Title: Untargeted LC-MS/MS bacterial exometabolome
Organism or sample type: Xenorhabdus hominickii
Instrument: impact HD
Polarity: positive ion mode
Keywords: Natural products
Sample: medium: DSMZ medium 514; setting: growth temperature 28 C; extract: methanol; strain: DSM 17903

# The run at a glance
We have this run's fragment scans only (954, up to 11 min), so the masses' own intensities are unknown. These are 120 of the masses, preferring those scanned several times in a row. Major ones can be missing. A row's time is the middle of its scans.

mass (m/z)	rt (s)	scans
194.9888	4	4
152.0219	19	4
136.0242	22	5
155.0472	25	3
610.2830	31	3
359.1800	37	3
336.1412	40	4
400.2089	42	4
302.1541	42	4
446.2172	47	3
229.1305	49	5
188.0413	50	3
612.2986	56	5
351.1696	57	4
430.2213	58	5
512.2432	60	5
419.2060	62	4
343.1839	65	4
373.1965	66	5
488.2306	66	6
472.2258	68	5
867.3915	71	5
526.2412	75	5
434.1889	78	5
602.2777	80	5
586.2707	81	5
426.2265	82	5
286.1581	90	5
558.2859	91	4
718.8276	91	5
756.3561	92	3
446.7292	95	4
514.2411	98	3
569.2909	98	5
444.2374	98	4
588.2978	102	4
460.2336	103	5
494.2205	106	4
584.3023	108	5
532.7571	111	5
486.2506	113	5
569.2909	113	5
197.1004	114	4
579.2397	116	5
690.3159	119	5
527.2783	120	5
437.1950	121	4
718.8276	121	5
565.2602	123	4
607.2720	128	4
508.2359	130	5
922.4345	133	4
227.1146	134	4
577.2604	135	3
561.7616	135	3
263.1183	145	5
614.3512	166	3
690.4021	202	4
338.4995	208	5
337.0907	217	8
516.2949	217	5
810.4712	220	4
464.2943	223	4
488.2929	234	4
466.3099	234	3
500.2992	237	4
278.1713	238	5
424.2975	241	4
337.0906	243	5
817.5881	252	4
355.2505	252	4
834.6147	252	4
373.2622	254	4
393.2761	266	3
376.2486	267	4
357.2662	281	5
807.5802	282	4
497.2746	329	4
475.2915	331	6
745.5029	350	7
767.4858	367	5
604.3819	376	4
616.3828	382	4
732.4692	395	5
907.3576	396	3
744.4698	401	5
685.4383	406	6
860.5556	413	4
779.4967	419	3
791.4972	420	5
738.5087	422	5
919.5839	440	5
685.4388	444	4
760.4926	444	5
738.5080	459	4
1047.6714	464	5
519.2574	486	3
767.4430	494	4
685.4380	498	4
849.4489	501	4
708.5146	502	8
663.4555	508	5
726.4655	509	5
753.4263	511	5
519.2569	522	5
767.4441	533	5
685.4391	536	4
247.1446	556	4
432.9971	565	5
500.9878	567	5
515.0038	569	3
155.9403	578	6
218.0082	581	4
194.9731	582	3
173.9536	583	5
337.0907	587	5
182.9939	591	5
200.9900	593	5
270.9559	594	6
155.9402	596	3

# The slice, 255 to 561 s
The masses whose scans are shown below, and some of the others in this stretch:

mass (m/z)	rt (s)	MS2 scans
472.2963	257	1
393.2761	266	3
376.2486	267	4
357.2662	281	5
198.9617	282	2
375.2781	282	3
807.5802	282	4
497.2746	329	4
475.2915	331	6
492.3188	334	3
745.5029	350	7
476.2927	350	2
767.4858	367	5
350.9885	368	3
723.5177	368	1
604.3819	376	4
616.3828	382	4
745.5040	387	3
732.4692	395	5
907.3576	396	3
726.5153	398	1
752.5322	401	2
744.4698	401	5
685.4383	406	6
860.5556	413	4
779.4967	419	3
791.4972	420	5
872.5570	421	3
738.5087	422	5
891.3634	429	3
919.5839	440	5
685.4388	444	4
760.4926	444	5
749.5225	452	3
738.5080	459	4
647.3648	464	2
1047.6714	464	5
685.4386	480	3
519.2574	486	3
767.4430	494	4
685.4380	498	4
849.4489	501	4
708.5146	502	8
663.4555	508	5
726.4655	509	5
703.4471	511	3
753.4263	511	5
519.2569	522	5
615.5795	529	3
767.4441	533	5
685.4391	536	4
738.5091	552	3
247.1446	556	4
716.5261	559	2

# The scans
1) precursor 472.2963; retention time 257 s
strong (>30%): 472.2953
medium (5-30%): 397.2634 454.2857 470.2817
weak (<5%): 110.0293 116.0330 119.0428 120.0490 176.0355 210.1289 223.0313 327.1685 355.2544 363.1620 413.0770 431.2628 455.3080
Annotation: Losses from the precursor: H2O to 454.2857, C2H5NO2 to 397.2634. Fragments with one fitting formula: 116.0330 C4H6NO3+. No confident formula. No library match.

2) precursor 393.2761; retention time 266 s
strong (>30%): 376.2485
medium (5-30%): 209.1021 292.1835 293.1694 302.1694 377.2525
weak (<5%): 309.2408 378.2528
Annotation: Losses from the precursor: NH3 to 376.2485. Ranked ion formulas (unconfirmed): C22H37N2O4+, score 0.77. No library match.

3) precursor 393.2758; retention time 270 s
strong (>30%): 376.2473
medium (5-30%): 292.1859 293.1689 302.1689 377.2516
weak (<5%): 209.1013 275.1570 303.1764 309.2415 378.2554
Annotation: C20H38N2NaO4+ fits the precursor's mass; [M+Na]+ of C20H38N2O4. Structure not assigned.
Fragment ions:
- m/z 292.1859 C15H27NNaO3+
- m/z 376.2473 C20H35NNaO4+

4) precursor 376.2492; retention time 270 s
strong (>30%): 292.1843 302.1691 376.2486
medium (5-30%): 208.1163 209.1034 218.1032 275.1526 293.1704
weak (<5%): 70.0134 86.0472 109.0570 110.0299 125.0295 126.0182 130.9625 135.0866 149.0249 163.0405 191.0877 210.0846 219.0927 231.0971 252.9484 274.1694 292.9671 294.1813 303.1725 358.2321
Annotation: Ranked ion formulas (unconfirmed): C22H34NO4+, score 0.16. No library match.

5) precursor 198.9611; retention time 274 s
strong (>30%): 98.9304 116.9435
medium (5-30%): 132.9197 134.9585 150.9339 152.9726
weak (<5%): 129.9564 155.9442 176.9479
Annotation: Likely inorganic or metal-containing ion. (p = 0.80)

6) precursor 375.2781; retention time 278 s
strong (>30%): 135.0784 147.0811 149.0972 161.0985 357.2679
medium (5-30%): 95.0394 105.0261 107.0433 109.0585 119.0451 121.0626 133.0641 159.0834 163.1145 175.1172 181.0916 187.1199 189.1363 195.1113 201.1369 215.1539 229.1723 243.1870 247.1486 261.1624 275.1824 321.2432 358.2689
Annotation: Losses from the precursor: H2O to 357.2679, 3 H2O to 321.2432. Fragments with one fitting formula: 149.0972 C10H13O+. Ranked ion formulas (unconfirmed): C18H39N4O2S+, score 0.24. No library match.

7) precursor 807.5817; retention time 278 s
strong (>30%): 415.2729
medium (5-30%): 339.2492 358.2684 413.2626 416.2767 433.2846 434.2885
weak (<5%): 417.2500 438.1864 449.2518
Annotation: Ion formula probably C48H80NaO8+. A better scan would help confirm this.

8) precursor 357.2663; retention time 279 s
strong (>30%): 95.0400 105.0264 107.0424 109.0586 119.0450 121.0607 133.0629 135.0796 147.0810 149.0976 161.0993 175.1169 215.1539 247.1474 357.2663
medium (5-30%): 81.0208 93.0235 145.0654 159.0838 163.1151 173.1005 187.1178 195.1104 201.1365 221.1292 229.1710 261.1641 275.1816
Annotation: No confident formula. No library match.

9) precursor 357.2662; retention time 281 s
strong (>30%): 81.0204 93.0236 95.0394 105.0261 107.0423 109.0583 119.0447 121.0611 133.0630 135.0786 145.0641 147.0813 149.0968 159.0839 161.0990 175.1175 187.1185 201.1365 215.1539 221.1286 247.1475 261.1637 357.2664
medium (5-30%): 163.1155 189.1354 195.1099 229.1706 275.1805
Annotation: No confident formula. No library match.

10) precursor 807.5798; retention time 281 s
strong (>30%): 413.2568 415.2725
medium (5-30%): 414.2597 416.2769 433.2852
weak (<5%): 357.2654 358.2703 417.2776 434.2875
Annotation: The ion is C48H80NaO8+. (p = 0.92). Likely class: Steroids and steroid derivatives.
Fragment ions:
- m/z 357.2654 C20H37O5+
- m/z 413.2568 C22H37O7+
- m/z 415.2725 C22H39O7+

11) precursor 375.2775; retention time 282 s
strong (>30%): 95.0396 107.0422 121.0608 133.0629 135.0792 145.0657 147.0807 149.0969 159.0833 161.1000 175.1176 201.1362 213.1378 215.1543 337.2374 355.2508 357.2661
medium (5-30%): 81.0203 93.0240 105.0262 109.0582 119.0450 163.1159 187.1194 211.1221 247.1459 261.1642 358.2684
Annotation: Losses from the precursor: H2O to 357.2661. Fragments with one fitting formula: 149.0969 C10H13O+. No confident formula. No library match.

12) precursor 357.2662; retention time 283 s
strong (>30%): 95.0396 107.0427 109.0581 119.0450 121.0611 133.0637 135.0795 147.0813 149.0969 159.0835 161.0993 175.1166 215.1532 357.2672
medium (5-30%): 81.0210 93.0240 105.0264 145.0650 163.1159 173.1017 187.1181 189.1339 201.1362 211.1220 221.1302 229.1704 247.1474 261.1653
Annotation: Fragments with one fitting formula: 149.0969 C10H13O+. No confident formula. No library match.

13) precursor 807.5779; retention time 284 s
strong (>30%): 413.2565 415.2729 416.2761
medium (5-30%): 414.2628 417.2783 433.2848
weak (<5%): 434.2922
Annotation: Ion formula probably C48H80NaO8+. A better scan would help confirm this.

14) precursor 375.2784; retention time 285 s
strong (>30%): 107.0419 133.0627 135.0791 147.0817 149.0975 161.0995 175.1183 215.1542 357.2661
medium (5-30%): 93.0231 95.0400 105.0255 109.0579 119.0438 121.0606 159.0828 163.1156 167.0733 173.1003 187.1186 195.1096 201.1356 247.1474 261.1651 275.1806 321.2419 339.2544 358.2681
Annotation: Losses from the precursor: H2O to 357.2661, 2 H2O to 339.2544. Ranked ion formulas (unconfirmed): C18H39N4O2S+, score 0.29. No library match.

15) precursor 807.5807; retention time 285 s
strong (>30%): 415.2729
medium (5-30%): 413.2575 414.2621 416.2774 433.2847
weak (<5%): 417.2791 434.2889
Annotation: Ion formula probably C48H80NaO8+.

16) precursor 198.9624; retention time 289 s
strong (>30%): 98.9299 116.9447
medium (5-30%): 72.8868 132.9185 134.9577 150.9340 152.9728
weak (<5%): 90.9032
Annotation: Likely inorganic or metal-containing ion. (p = 0.80)

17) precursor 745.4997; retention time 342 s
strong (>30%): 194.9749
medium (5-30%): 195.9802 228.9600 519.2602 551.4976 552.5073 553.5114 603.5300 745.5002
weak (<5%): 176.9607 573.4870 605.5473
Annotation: Ion formula probably C38H75NaO10P+. This spectrum alone may not be enough to confirm it.

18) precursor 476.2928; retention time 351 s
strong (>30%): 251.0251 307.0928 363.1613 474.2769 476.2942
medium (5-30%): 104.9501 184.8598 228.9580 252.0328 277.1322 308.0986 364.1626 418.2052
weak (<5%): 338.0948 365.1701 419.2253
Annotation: Ranked ion formulas (unconfirmed): C29H38N3O3+, score 0.12. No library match.

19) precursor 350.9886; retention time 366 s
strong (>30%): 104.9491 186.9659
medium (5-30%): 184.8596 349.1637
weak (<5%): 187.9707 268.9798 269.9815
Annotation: Likely inorganic or metal-containing ion. (p = 0.80)

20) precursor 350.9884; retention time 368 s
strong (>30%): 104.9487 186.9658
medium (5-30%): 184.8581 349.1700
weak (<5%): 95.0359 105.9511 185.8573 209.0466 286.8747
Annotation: Likely inorganic or metal-containing ion. (p = 0.80)

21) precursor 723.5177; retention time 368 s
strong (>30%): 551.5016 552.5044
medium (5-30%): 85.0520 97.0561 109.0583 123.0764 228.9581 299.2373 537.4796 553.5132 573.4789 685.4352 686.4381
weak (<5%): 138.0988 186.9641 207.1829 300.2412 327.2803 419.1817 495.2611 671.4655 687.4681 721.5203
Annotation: Likely formula C38H75O10P ([M+H]+, ion C38H76O10P+). (p = 0.89). Likely class: Glycerophospholipids.
Fragment ions:
- m/z 299.2373 C21H31O+
- m/z 551.5016 C35H67O4+

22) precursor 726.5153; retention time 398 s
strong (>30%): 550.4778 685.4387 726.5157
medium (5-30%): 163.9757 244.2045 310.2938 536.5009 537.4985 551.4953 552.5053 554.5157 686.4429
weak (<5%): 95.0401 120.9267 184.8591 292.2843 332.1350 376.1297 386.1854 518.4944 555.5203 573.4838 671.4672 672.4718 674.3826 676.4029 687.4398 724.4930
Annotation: Ion formula probably C38H73NNaO10+. A better scan would help confirm this. (p = 0.81).
Fragment ions:
- m/z 332.1350 C14H22NO8+
- m/z 537.4985 C36H66NaO+
- m/z 550.4778 C32H65NNaO4+
- m/z 554.5157 C34H68NO4+
- m/z 726.5157 C38H73NNaO10+ precursor

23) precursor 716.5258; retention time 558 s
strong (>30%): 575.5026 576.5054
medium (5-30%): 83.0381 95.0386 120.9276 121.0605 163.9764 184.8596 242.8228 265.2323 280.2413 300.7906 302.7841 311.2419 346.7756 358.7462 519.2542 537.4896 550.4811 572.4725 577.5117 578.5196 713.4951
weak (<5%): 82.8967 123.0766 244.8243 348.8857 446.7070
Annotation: Lipid: PE 34:2 (C39H74NO8P, [M+H]+).
Fragment ions:
- m/z 537.4896 C34H65O4+
- m/z 550.4811 C34H64NO4+
- m/z 575.5026 C37H67O4+

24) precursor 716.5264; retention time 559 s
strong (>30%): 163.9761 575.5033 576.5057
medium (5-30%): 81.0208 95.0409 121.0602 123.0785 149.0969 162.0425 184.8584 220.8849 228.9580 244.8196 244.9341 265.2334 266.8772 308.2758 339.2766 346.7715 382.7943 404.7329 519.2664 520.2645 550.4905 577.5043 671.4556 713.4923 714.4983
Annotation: Level 3: PE 34:2 | C39H74NO8P | [M+H]+. Only the total of carbons and double bonds is known.
Fragment ions:
- m/z 149.0969 C10H13O+
- m/z 575.5033 C37H67O4+

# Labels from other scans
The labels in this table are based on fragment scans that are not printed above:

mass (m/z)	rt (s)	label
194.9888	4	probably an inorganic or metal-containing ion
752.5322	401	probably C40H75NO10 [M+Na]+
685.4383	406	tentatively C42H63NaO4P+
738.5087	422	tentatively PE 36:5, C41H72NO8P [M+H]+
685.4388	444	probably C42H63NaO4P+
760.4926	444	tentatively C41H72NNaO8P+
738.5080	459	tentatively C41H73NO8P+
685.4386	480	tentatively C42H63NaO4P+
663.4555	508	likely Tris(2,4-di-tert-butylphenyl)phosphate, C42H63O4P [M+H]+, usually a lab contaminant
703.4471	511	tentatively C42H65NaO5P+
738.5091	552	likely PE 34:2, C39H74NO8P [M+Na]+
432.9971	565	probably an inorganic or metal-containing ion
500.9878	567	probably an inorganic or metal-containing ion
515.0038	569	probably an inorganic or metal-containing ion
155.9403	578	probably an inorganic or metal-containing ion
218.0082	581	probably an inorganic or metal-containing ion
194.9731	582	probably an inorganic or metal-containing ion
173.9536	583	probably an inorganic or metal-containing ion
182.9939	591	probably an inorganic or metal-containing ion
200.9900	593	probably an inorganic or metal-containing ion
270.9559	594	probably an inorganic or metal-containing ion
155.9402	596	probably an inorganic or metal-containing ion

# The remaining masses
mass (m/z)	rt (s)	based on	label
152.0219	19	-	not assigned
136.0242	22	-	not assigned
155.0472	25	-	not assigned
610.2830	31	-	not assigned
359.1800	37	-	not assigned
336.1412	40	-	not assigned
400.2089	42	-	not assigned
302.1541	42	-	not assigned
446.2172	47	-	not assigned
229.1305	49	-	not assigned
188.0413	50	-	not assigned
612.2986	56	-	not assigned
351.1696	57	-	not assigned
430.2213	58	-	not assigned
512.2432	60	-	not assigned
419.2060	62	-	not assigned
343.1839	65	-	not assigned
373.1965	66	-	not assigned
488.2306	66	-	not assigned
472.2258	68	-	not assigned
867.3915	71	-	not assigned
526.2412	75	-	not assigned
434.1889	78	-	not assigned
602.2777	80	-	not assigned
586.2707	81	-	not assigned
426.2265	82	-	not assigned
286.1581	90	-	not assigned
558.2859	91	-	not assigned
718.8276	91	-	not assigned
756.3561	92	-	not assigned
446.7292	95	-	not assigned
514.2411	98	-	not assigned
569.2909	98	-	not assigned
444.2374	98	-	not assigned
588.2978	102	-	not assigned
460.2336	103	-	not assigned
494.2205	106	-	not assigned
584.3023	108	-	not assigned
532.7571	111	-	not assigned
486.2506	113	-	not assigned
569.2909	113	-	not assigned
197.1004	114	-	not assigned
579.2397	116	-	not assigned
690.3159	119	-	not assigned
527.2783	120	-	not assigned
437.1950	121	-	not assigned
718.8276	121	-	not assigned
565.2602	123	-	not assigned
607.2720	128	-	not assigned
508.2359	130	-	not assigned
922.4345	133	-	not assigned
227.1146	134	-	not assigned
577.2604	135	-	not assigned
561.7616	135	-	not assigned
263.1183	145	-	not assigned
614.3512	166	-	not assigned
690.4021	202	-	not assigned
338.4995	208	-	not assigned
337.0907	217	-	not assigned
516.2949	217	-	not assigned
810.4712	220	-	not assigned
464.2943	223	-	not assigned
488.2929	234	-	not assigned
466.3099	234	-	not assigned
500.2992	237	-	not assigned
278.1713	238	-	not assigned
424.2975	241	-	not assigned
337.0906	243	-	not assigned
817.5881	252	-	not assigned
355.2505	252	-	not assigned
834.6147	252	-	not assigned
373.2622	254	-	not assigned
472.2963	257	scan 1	not assigned
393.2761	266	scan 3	probably C20H38N2O4 [M+Na]+
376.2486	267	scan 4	not assigned
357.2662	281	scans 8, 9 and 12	not assigned
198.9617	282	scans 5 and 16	probably an inorganic or metal-containing ion
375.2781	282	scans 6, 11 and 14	not assigned
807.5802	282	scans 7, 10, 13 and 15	tentatively C48H80NaO8+
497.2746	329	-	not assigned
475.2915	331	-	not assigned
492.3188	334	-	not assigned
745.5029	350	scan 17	tentatively C38H75NaO10P+
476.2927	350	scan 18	not assigned
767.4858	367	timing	probably [M+2Na-H]+ of the molecule that gives 723.5177 (C38H75O10P)
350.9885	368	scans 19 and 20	probably an inorganic or metal-containing ion
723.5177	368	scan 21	probably C38H75O10P [M+H]+
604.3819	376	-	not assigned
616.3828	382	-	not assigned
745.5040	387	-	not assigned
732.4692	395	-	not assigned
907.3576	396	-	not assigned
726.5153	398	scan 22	tentatively C38H73NNaO10+
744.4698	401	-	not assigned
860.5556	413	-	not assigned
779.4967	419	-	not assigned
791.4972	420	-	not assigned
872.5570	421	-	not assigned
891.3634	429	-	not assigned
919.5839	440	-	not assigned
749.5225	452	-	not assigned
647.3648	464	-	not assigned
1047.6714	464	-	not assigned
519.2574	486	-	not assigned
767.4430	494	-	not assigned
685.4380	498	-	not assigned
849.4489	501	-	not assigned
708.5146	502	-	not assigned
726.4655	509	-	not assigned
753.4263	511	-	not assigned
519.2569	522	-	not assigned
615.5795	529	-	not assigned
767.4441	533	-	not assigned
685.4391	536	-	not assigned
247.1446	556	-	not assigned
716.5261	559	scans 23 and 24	PE 34:2, C39H74NO8P [M+H]+
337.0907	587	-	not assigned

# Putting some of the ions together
- At 368 s, 2 masses probably come from one molecule, C38H75O10P: 723.5177 [M+H]+ and 767.4858 [M+2Na-H]+.